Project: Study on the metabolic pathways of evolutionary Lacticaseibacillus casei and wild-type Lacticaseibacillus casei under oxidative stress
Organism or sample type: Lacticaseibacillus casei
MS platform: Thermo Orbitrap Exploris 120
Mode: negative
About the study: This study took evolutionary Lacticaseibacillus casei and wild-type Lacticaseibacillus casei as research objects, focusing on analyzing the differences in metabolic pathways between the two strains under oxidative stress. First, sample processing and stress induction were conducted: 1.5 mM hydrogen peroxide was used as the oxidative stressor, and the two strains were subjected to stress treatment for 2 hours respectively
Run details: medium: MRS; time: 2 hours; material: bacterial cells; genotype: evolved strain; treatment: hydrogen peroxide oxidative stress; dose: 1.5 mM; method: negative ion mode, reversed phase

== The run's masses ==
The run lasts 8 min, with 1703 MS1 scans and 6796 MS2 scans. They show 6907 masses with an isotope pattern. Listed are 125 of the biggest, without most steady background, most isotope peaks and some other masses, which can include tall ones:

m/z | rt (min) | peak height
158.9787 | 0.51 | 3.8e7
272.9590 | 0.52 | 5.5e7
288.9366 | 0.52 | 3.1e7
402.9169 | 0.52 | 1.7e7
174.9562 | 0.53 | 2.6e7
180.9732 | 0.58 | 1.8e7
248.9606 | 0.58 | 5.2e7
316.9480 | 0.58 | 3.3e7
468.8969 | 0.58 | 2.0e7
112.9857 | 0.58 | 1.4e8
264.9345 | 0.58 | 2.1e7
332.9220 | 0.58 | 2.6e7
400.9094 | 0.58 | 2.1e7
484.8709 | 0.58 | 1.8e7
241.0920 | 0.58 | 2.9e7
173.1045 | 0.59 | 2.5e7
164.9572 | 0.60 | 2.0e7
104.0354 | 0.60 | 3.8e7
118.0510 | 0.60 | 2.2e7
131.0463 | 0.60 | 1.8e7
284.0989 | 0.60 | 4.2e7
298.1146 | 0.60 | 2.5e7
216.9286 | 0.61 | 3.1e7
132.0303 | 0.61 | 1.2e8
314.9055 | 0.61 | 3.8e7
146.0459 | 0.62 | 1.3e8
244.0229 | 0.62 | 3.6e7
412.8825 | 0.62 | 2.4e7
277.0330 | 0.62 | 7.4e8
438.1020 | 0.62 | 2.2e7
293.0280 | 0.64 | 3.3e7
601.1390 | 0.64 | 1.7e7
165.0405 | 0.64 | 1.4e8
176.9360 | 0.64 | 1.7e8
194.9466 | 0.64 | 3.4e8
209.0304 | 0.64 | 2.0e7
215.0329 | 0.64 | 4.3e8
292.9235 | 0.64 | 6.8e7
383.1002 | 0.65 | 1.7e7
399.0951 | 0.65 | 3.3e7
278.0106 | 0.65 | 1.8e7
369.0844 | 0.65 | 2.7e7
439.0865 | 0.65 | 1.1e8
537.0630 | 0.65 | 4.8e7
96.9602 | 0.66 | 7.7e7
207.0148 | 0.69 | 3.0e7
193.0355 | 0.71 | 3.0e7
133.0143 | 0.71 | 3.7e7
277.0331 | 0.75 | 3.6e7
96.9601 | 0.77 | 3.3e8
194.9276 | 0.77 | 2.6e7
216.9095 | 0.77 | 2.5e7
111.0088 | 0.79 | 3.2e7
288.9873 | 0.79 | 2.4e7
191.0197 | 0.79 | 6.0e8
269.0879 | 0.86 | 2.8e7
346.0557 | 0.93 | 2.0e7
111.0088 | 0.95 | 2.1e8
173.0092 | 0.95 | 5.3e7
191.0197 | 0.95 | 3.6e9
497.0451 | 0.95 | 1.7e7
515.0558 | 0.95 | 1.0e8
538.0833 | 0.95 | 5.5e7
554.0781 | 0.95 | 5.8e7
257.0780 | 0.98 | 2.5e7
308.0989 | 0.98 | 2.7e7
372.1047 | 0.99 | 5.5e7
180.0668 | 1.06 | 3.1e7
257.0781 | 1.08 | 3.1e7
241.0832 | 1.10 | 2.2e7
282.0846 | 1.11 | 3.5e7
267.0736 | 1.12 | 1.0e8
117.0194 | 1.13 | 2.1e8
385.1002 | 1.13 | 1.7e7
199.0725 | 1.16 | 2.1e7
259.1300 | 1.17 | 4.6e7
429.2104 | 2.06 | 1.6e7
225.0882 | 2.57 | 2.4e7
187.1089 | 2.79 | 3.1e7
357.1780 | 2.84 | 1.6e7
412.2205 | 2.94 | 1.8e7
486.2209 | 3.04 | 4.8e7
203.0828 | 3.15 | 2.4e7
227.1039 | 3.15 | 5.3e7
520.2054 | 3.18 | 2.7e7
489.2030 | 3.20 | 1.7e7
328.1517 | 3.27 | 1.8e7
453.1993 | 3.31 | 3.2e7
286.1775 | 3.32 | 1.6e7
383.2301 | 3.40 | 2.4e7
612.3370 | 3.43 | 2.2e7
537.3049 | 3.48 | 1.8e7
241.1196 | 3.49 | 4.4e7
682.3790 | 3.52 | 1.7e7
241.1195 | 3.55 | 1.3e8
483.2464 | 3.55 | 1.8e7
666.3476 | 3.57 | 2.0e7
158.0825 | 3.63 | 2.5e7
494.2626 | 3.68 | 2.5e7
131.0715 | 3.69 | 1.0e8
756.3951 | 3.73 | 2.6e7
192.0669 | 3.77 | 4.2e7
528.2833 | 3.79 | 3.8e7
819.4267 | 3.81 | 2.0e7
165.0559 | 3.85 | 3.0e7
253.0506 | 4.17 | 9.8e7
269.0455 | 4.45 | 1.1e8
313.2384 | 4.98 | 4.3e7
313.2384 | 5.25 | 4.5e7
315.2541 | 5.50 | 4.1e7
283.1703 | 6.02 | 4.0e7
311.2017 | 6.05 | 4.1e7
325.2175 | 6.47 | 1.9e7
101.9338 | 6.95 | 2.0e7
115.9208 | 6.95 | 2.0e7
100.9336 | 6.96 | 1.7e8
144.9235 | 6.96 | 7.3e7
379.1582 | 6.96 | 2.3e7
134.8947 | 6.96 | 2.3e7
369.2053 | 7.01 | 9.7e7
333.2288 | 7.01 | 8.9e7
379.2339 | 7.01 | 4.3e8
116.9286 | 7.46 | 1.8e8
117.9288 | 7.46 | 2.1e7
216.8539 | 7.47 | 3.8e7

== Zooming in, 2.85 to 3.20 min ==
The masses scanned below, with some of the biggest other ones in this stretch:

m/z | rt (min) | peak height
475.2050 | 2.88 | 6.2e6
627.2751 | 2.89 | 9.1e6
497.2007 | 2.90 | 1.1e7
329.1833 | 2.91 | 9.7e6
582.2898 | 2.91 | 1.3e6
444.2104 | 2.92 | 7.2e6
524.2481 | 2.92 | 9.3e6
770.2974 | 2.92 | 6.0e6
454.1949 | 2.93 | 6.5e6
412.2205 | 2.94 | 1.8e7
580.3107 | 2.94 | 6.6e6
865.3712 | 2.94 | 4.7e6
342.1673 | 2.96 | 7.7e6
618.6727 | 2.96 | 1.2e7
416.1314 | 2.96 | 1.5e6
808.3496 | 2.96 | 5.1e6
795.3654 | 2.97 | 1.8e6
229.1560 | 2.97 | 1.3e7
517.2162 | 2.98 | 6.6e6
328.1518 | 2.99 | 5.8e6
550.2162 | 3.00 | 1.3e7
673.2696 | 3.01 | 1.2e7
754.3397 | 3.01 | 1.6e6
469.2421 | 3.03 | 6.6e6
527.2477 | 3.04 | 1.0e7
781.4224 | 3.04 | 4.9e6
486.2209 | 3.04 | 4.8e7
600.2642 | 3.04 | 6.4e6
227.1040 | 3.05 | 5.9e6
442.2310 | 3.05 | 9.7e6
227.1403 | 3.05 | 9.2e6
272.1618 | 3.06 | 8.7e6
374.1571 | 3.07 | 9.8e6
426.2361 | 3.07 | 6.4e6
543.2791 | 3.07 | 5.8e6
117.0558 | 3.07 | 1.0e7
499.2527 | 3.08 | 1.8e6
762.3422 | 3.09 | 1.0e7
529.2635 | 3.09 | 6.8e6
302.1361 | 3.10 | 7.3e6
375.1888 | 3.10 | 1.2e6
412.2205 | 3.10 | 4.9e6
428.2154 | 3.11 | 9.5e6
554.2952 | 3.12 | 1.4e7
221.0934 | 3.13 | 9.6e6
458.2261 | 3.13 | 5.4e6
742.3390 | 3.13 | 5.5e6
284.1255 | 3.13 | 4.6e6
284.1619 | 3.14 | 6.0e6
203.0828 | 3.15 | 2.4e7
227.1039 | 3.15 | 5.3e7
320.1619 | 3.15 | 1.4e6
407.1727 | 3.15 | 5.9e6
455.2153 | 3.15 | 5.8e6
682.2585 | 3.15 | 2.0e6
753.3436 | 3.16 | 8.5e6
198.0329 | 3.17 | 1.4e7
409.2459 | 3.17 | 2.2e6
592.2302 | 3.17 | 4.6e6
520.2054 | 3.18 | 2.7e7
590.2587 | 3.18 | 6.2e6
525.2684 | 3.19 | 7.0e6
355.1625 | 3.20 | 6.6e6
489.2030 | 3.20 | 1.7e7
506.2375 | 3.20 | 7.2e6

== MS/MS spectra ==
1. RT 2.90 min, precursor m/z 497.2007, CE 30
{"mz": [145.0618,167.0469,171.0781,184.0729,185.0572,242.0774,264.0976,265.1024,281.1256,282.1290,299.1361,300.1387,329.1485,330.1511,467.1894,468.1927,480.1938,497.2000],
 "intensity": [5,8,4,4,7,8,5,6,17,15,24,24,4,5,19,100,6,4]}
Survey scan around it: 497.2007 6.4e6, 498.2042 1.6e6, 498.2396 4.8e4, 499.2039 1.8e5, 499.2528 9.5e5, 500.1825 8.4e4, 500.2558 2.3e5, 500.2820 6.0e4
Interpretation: Likely formula C20H30N6O9 ([M-H]-, ion C20H29N6O9-). A better scan would help confirm this. Confidence 0.87.
Annotated peaks: 497.2000: C20H29N6O9- (precursor) | 467.1894: C19H27N6O8- | 330.1511: C10H24N3O9- | 300.1387: C19H16N4-• | 299.1361: C12H19N4O5- | 281.1256: C12H17N4O4- | 184.0729: C7H10N3O3- | 167.0469: C7H7N2O3- | 145.0618: C5H9N2O3-

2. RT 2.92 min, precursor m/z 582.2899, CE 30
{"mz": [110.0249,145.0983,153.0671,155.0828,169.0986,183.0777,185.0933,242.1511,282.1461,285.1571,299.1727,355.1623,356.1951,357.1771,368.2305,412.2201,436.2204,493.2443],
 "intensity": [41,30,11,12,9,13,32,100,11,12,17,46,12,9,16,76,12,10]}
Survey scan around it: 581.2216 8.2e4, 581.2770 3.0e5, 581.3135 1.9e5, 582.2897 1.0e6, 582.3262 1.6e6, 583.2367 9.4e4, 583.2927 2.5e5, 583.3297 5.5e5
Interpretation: Fragments with one fitting formula: 169.0986 C8H13N2O2-, 155.0828 C7H11N2O2-, 153.0671 C7H9N2O2-, 145.0983 C6H13N2O2-, 110.0249 C5H4NO2-. Candidate ion formulas, none certain: C25H40N7O9-, score 0.37. The spectrum may be mixed.

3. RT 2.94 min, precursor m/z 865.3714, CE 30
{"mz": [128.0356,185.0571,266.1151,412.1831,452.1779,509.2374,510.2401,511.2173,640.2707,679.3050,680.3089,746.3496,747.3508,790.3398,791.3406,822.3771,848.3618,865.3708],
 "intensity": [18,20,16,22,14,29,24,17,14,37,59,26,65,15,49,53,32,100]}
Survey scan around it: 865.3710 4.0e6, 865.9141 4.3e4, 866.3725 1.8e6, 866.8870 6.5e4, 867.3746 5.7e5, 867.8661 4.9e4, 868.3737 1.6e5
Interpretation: Mass differences fit C2H5NO2 to 790.3398. Fragments with one fitting formula: 128.0356 C5H6NO3-.

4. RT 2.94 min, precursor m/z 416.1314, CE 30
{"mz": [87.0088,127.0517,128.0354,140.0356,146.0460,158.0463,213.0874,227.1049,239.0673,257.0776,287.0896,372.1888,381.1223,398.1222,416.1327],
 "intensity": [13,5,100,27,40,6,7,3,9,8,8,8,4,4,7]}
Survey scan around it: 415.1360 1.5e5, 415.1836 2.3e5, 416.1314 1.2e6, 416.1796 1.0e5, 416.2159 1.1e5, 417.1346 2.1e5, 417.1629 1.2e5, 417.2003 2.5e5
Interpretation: Likely formula C16H23N3O10 ([M-H]-, ion C16H22N3O10-). Confidence 0.83.
Annotated peaks: 416.1327: C16H22N3O10- (precursor) | 287.0896: C11H15N2O7- | 257.0776: C10H13N2O6- | 239.0673: C10H11N2O5- | 213.0874: C9H13N2O4- | 158.0463: C6H8NO4- | 146.0460: C5H8NO4- | 140.0356: C6H6NO3- | 128.0354: C5H6NO3- | 127.0517: C5H7N2O2- | 87.0088: C3H3O3-

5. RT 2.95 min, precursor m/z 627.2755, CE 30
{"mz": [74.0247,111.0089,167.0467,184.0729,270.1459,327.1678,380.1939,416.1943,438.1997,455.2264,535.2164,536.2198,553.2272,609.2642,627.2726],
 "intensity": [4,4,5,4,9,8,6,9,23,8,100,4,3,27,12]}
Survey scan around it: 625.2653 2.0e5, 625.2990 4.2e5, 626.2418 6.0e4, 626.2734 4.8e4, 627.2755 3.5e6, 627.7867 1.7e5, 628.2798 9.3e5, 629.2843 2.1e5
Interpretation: Likely formula C25H40N8O11 ([M-H]-, ion C25H39N8O11-). Confidence 0.83.
Possible structures for C25H40N8O11 [M-H]- (probability): CC(C)C(NC(=O)C1CCCN1C(=O)CNC(=O)C(CCC(N)=O)NC(=O)C(CC(=O)O)NC(=O)CN)C(=O)NCC(=O)O (in silico), p=0.12 | not listed, p=0.88
Annotated peaks: 627.2726: C25H39N8O11- (precursor) | 609.2642: C25H37N8O10- | 535.2164: C23H31N6O9- | 455.2264: C19H31N6O7- | 416.1943: C20H26N5O5- | 327.1678: C14H23N4O5- | 270.1459: C12H20N3O4- | 184.0729: C7H10N3O3- | 167.0467: C7H7N2O3- | 74.0247: C2H4NO2-

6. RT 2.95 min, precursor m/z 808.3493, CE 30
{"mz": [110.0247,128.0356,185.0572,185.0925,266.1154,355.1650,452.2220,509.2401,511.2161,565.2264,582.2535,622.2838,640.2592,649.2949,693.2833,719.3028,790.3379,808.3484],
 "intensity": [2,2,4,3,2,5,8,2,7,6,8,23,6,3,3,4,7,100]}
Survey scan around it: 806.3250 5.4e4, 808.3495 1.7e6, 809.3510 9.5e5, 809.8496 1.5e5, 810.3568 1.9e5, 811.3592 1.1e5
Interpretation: Mass differences fit H2O to 790.3379. Fragments with one fitting formula: 128.0356 C5H6NO3-, 110.0247 C5H4NO2-.

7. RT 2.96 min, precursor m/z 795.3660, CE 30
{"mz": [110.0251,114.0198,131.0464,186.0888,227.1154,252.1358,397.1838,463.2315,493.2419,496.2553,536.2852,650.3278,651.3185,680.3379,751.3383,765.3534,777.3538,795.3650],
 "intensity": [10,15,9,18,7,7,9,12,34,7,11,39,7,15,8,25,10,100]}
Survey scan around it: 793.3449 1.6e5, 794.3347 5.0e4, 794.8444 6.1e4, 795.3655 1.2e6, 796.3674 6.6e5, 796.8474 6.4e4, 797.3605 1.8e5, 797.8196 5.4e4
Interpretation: Likely formula C33H52N10O13 ([M-H]-, ion C33H51N10O13-). Confidence 0.87.
Annotated peaks: 795.3650: C33H51N10O13- (precursor) | 777.3538: C33H49N10O12- | 765.3534: C32H49N10O12- | 751.3383: C31H47N10O12- | 680.3379: C29H46N9O10- | 651.3185: C24H45N9O12-• | 252.1358: C12H18N3O3- | 227.1154: C9H15N4O3- | 186.0888: C7H12N3O3- | 131.0464: C4H7N2O3- | 114.0198: C4H4NO3- | 110.0251: C5H4NO2-

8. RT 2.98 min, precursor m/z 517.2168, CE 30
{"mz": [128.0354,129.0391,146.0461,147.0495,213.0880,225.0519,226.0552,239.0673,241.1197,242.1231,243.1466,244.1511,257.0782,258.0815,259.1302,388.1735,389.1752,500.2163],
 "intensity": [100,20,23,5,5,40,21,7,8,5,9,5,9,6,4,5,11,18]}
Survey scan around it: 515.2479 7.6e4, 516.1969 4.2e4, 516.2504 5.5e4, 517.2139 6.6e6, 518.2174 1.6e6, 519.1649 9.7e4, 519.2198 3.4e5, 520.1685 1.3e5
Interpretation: Tentative composition C21H33N4O11-. Confidence 0.61.
Annotated peaks: 388.1735: C16H26N3O8- | 259.1302: C11H19N2O5- | 257.0782: C10H13N2O6- | 243.1466: C10H19N4O3- | 241.1197: C11H17N2O4- | 239.0673: C10H11N2O5- | 225.0519: C9H9N2O5- | 213.0880: C9H13N2O4- | 146.0461: C5H8NO4- | 128.0354: C5H6NO3-

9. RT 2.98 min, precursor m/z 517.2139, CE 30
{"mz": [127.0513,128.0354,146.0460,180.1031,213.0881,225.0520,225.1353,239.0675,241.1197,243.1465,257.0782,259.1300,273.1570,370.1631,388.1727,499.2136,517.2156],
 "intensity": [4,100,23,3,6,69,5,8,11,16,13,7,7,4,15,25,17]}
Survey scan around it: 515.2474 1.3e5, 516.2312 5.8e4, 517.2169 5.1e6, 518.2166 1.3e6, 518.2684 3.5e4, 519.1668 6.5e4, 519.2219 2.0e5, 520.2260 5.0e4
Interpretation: Tentative composition C21H33N4O11-. Confidence 0.61.
Annotated peaks: 517.2156: C21H33N4O11- (precursor) | 388.1727: C16H26N3O8- | 273.1570: C11H21N4O4- | 259.1300: C11H19N2O5- | 257.0782: C10H13N2O6- | 243.1465: C10H19N4O3- | 241.1197: C11H17N2O4- | 239.0675: C10H11N2O5- | 225.0520: C9H9N2O5- | 213.0881: C9H13N2O4- | 146.0460: C5H8NO4- | 128.0354: C5H6NO3- | 127.0513: C5H7N2O2-

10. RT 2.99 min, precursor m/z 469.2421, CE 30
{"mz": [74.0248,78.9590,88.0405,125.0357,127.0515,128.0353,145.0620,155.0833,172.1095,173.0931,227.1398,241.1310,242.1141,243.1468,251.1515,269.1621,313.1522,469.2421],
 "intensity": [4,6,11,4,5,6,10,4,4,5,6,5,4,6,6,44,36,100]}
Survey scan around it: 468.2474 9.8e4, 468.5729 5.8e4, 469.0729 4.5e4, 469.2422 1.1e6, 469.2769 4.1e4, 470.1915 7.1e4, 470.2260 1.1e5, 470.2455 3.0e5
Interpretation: Likely formula C20H34N6O7 ([M-H]-, ion C20H33N6O7-). A better scan would help confirm this. Confidence 0.73.
Annotated peaks: 469.2421: C20H33N6O7- (precursor) | 313.1522: C13H21N4O5- | 269.1621: C12H21N4O3- | 251.1515: C12H19N4O2- | 243.1468: C10H19N4O3- | 242.1141: C10H16N3O4- | 241.1310: C10H17N4O3- | 227.1398: C11H19N2O3- | 173.0931: C7H13N2O3- | 172.1095: C7H14N3O2- | 155.0833: C7H11N2O2- | 145.0620: C5H9N2O3- | 128.0353: C5H6NO3- | 127.0515: C5H7N2O2- | 125.0357: C5H5N2O2- | 88.0405: C3H6NO2- | 74.0248: C2H4NO2-

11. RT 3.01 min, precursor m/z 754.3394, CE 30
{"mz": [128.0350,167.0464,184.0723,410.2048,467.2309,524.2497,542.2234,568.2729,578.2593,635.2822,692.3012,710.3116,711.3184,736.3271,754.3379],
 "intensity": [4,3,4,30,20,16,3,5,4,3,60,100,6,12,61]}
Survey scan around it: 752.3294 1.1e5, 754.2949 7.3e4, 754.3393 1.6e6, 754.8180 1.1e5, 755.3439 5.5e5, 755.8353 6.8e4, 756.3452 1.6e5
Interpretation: Tentative composition C31H48N9O13-. Confidence 0.60.
Annotated peaks: 754.3379: C31H48N9O13- (precursor) | 736.3271: C31H46N9O12- | 710.3116: C29H44N9O12- | 692.3012: C29H42N9O11-

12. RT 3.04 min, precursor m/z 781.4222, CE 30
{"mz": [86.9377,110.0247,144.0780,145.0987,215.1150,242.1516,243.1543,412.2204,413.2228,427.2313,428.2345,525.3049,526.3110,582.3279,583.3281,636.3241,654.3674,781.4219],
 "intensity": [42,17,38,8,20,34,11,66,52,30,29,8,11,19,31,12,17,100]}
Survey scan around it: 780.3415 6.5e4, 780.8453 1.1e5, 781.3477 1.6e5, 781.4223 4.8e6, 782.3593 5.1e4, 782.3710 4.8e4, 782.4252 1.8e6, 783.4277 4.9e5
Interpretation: Tentative composition C34H57N10O11-. A better scan would help confirm this. Confidence 0.71.
Annotated peaks: 781.4219: C34H57N10O11- (precursor) | 654.3674: C24H50N10O11-• | 428.2345: C27H30N3O2- | 242.1516: C11H20N3O3- | 215.1150: C8H15N4O3- | 145.0987: C6H13N2O2- | 144.0780: C5H10N3O2- | 110.0247: C5H4NO2-

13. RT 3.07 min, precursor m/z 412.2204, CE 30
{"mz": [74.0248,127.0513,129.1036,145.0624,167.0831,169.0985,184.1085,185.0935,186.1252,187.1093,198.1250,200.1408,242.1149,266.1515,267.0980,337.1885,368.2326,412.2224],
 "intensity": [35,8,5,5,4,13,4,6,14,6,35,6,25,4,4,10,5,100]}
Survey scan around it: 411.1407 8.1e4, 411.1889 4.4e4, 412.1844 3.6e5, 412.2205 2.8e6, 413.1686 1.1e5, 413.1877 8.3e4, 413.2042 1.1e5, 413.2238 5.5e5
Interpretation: Tentatively CCC(C)C(N)C(=O)N1CCCC1C(=O)NC(C)C(=O)NCC(=O)NCC(=O)O or a related isomer (C18H31N5O6, [M-H]-). Confidence 0.51. Class: Polypeptides.
Annotated peaks: 412.2224: C18H30N5O6- (precursor) | 337.1885: C16H25N4O4- | 267.0980: C12H15N2O5- | 266.1515: C13H20N3O3- | 242.1149: C10H16N3O4- | 200.1408: C9H18N3O2- | 198.1250: C9H16N3O2- | 187.1093: C8H15N2O3- | 186.1252: C8H16N3O2- | 185.0935: C8H13N2O3- | 184.1085: C8H14N3O2- | 169.0985: C8H13N2O2- | 167.0831: C8H11N2O2- | 145.0624: C5H9N2O3- | 129.1036: C6H13N2O- | 127.0513: C5H7N2O2- | 74.0248: C2H4NO2-

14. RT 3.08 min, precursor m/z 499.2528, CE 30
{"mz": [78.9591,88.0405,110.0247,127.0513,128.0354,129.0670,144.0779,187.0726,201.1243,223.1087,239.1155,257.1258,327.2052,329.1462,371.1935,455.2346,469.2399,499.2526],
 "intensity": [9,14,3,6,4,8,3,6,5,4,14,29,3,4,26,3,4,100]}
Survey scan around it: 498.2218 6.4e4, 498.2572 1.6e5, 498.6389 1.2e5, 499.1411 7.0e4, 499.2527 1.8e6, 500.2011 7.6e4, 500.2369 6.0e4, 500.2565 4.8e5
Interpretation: Fragments with one fitting formula: 144.0779 C5H10N3O2-, 129.0670 C5H9N2O2-, 128.0354 C5H6NO3-, 127.0513 C5H7N2O2-, 110.0247 C5H4NO2-, 88.0405 C3H6NO2-. Candidate ion formulas, none certain: C21H35N6O8-, score 0.36.

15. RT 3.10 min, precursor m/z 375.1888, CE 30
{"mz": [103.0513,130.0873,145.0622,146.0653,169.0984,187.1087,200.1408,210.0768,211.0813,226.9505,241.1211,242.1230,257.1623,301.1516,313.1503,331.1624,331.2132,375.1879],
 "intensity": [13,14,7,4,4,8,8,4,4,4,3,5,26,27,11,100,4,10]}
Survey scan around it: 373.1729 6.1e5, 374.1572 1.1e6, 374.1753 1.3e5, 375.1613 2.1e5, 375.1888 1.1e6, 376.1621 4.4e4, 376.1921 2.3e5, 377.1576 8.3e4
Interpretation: Tentative composition C15H27N4O7-. Confidence 0.84.
Annotated peaks: 375.1879: C15H27N4O7- (precursor) | 331.1624: C13H23N4O6- | 301.1516: C12H21N4O5- | 257.1623: C11H21N4O3- | 200.1408: C9H18N3O2- | 187.1087: C8H15N2O3- | 145.0622: C5H9N2O3- | 130.0873: C6H12NO2- | 103.0513: C3H7N2O2-

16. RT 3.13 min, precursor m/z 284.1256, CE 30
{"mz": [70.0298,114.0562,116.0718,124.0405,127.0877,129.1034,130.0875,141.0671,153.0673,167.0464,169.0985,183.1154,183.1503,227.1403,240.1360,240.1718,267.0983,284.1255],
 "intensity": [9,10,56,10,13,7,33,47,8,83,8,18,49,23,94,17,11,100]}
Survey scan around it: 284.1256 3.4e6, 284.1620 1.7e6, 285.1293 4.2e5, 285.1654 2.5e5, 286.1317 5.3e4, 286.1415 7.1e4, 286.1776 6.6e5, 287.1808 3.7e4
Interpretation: The ion is C12H18N3O5-. Confidence 1.00. Class: Carboxylic acids and derivatives.
Annotated peaks: 284.1255: C12H18N3O5- (precursor) | 267.0983: C12H15N2O5- | 240.1360: C11H18N3O3- | 169.0985: C8H13N2O2- | 167.0464: C7H7N2O3- | 153.0673: C7H9N2O2- | 141.0671: C6H9N2O2- | 130.0875: C6H12NO2- | 129.1034: C6H13N2O- | 127.0877: C6H11N2O- | 124.0405: C6H6NO2- | 116.0718: C5H10NO2- | 114.0562: C5H8NO2- | 70.0298: C3H4NO-

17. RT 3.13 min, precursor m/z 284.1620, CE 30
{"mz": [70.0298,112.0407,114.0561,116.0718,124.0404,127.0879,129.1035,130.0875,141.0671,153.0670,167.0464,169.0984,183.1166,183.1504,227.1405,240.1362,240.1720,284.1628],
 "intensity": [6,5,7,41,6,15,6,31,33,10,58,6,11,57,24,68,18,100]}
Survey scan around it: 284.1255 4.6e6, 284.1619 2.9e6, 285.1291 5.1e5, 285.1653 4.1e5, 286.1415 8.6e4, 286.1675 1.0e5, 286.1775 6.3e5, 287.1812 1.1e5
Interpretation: Likely formula C13H23N3O4 ([M-H]-, ion C13H22N3O4-). Confidence 0.99.
Possible structures for C13H23N3O4 [M-H]- (probability): Gly-Pro-Ile, CCC(C)C(NC(=O)C1CCCN1C(=O)CN)C(=O)O, p=0.10 | not listed, p=0.90
Annotated peaks: 284.1628: C13H22N3O4- (precursor) | 240.1720: C12H22N3O2- | 240.1362: C11H18N3O3- | 227.1405: C11H19N2O3- | 183.1504: C10H19N2O- | 169.0984: C8H13N2O2- | 167.0464: C7H7N2O3- | 153.0670: C7H9N2O2- | 141.0671: C6H9N2O2- | 130.0875: C6H12NO2- | 129.1035: C6H13N2O- | 127.0879: C6H11N2O- | 124.0404: C6H6NO2- | 116.0718: C5H10NO2- | 114.0561: C5H8NO2- | 112.0407: C5H6NO2- | 70.0298: C3H4NO-

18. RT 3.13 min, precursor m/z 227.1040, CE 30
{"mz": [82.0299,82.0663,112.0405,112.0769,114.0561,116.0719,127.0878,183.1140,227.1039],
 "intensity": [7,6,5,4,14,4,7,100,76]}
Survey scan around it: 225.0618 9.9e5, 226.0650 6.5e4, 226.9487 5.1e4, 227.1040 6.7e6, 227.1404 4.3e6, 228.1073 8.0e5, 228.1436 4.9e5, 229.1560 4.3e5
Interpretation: The ion is C10H15N2O4-. Confidence 1.00. Class: Carboxylic acids and derivatives. Possibly formed in the source.
Annotated peaks: 227.1039: C10H15N2O4- (precursor) | 183.1140: C9H15N2O2- | 127.0878: C6H11N2O- | 116.0719: C5H10NO2- | 114.0561: C5H8NO2- | 112.0405: C5H6NO2- | 82.0663: C5H8N- | 82.0299: C4H4NO-

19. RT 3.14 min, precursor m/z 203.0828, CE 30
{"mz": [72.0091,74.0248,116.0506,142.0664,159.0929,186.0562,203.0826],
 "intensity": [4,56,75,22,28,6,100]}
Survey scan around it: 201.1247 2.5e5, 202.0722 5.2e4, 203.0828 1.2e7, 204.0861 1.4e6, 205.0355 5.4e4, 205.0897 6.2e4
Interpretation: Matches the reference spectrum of Tryptophan. Formula C11H12N2O2, ion [M-H]-, structure c1cccc2[nH]cc(CC(N)C(=O)O)c12.
Annotated peaks: 203.0826: C11H11N2O2- (precursor) | 186.0562: C11H8NO2- | 159.0929: C10H11N2- | 142.0664: C10H8N- | 116.0506: C8H6N- (piece *c1c[nH]c2ccccc12) | 74.0248: C2H4NO2- glycinate | 72.0091: C2H2NO2-

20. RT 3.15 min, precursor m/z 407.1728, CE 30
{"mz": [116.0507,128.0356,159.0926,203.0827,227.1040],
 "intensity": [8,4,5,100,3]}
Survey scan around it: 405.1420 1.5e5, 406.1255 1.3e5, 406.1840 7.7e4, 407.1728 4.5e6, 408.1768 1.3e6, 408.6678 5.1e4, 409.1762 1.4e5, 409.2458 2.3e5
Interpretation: Elutes with scan 19, and together they fit one molecule, C11H12N2O2, as [M-H]- there and [2M-H]- here. So this ion is probably C22H23N4O4-.
Annotated peaks: 203.0827: C11H11N2O2- | 159.0926: C10H11N2- | 116.0507: C8H6N-

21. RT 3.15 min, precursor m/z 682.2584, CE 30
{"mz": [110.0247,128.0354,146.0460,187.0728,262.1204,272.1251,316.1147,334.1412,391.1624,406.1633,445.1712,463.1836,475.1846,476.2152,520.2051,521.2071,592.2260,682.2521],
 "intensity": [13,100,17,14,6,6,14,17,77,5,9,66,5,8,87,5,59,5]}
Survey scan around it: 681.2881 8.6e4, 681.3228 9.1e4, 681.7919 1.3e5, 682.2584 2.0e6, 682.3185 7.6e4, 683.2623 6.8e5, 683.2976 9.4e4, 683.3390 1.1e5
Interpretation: Likely formula C29H41N5O14 ([M-H]-, ion C29H40N5O14-). Confidence 0.95. Class: Carboxylic acids and derivatives.
Possible structures for C29H41N5O14 [M-H]- (probability): O=C(O)CCC(NC(=O)CNC(=O)C1CC(O)CN1C(=O)C(Cc1ccccc1)NC(=O)CNCC(=O)C(O)C(O)C(O)CO)C(=O)O (in silico), p=0.21 | not listed, p=0.79
Annotated peaks: 682.2521: C29H40N5O14- (precursor) | 592.2260: C26H34N5O11- | 520.2051: C23H30N5O9- | 475.1846: C22H27N4O8- | 445.1712: C20H29O11- | 391.1624: C18H23N4O6- | 334.1412: C16H20N3O5- | 316.1147: C12H18N3O7- | 272.1251: C11H18N3O5- | 262.1204: C13H16N3O3- | 187.0728: C7H11N2O4- | 146.0460: C5H8NO4- | 128.0354: C5H6NO3- | 110.0247: C5H4NO2-

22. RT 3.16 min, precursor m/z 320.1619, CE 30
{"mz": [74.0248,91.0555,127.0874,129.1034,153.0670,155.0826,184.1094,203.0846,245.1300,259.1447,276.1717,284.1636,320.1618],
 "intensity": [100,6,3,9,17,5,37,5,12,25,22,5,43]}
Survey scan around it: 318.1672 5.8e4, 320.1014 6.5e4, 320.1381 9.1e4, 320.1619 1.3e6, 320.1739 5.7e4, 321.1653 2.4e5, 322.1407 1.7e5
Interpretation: The ion is C16H22N3O4-. Confidence 1.00. Class: Polypeptides.
Annotated peaks: 320.1618: C16H22N3O4- (precursor) | 276.1717: C15H22N3O2- | 259.1447: C15H19N2O2- | 245.1300: C14H17N2O2- | 184.1094: C8H14N3O2- | 155.0826: C7H11N2O2- | 153.0670: C7H9N2O2- | 129.1034: C6H13N2O- | 91.0555: C7H7- | 74.0248: C2H4NO2-

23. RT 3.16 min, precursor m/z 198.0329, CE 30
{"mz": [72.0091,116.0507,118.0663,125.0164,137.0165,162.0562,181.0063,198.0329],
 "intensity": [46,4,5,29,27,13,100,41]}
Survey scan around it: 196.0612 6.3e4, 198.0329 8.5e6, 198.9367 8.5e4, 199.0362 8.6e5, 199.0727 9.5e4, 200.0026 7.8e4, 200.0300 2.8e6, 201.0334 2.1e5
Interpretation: The ion is C9H9ClNO2-. Confidence 1.00. Class: Carboxylic acids and derivatives.
Annotated peaks: 198.0329: C9H9ClNO2- (precursor) | 181.0063: C9H6ClO2- | 162.0562: C9H8NO2- | 137.0165: C8H6Cl- | 125.0164: C7H6Cl- | 118.0663: C8H8N- | 116.0507: C8H6N- | 72.0091: C2H2NO2-

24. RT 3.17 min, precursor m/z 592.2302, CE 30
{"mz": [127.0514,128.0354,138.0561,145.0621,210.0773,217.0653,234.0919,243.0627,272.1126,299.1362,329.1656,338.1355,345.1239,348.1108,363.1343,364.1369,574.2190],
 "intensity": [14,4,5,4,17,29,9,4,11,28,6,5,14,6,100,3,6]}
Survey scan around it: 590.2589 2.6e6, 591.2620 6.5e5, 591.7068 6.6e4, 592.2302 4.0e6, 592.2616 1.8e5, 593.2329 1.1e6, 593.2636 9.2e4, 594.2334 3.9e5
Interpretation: Likely formula C23H39N5O11S ([M-H]-, ion C23H38N5O11S-). Confidence 0.98. Class: Polypeptides.
Annotated peaks: 574.2190: C23H36N5O10S- | 345.1239: C13H21N4O5S- | 338.1355: C15H20N3O6- | 299.1362: C12H19N4O5- | 272.1126: C10H16N4O5-• | 243.0627: C9H11N2O6- | 210.0773: C10H12NO4- | 138.0561: C7H8NO2- | 128.0354: C5H6NO3- | 127.0514: C5H7N2O2-

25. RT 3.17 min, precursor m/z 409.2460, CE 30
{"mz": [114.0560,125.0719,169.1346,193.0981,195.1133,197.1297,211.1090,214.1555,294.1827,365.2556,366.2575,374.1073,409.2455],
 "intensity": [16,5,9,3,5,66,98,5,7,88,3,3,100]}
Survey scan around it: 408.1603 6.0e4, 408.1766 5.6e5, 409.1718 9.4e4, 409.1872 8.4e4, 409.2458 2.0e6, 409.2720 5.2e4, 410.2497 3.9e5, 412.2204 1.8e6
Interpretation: The ion is C20H33N4O5-. Confidence 1.00. Class: Polypeptides.
Annotated peaks: 409.2455: C20H33N4O5- (precursor) | 365.2556: C19H33N4O3- | 294.1827: C15H24N3O3- | 214.1555: C10H20N3O2- | 211.1090: C10H15N2O3- | 197.1297: C10H17N2O2- | 195.1133: C10H15N2O2- | 169.1346: C9H17N2O- | 125.0719: C6H9N2O- | 114.0560: C5H8NO2-

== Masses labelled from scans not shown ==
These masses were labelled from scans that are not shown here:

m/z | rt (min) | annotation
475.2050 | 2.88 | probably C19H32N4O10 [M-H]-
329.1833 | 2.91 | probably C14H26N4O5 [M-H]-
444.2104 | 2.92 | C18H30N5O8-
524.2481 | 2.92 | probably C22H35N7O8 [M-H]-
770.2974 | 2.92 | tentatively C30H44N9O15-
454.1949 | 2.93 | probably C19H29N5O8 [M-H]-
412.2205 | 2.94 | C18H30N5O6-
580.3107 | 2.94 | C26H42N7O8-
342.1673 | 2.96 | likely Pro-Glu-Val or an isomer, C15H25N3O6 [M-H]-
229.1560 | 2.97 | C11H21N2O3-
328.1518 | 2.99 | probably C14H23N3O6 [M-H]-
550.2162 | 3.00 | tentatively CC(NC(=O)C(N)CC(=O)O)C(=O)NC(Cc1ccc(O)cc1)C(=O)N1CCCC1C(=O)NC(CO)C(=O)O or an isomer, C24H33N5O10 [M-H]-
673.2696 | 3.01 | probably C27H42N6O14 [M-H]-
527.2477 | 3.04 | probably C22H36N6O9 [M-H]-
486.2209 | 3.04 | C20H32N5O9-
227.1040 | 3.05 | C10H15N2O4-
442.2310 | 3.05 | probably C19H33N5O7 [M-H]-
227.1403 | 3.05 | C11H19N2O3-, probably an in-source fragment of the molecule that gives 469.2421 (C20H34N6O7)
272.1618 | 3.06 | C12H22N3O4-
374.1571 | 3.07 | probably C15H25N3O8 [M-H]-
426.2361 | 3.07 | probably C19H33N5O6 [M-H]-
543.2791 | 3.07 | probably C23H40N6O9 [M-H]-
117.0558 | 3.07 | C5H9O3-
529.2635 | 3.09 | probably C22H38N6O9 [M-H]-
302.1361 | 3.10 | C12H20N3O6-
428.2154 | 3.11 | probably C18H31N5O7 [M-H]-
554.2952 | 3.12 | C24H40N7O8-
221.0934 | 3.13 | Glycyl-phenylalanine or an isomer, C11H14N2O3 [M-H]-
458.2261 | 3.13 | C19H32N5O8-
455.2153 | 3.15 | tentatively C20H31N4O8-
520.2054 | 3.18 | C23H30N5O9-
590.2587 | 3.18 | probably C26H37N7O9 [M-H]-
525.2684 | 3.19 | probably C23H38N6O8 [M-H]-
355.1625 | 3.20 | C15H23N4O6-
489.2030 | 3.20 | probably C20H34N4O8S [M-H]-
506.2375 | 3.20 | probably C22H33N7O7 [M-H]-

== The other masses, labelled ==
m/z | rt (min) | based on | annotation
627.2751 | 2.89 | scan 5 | probably C25H40N8O11 [M-H]-
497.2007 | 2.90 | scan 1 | probably C20H30N6O9 [M-H]-
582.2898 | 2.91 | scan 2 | unknown
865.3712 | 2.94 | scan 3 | unknown
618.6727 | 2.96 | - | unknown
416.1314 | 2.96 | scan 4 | probably C16H23N3O10 [M-H]-
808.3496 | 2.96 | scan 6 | unknown
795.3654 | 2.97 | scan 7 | probably C33H52N10O13 [M-H]-
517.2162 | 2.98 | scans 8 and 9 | tentatively C21H33N4O11-
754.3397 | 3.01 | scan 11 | tentatively C31H48N9O13-
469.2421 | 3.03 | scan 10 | probably C20H34N6O7 [M-H]-
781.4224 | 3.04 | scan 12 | tentatively C34H57N10O11-
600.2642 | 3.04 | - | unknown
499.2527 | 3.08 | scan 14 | unknown
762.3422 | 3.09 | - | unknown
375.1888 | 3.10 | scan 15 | tentatively C15H27N4O7-
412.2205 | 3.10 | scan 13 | tentatively CCC(C)C(N)C(=O)N1CCCC1C(=O)NC(C)C(=O)NCC(=O)NCC(=O)O or an isomer, C18H31N5O6 [M-H]-
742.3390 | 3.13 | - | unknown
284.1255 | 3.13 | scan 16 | C12H18N3O5-
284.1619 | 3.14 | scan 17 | probably C13H23N3O4 [M-H]-
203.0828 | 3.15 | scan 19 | putatively Tryptophan, C11H12N2O2 [M-H]-
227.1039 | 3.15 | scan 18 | C10H15N2O4-
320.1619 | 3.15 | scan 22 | C16H22N3O4-
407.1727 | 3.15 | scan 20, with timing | probably [2M-H]- of the molecule that gives 203.0828 (putatively Tryptophan)
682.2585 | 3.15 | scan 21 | probably C29H41N5O14 [M-H]-
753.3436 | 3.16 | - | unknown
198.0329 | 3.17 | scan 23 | C9H9ClNO2-
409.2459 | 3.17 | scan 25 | C20H33N4O5-
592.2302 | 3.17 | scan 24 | probably C23H39N5O11S [M-H]-

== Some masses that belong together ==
- At 3.03 min, 2 masses probably come from one molecule, C20H34N6O7: 469.2421 [M-H]- and 227.1403 fragment.
- At 3.15 min, 2 masses probably come from one molecule, putatively Tryptophan (C11H12N2O2): 203.0828 [M-H]- and 407.1727 [2M-H]-.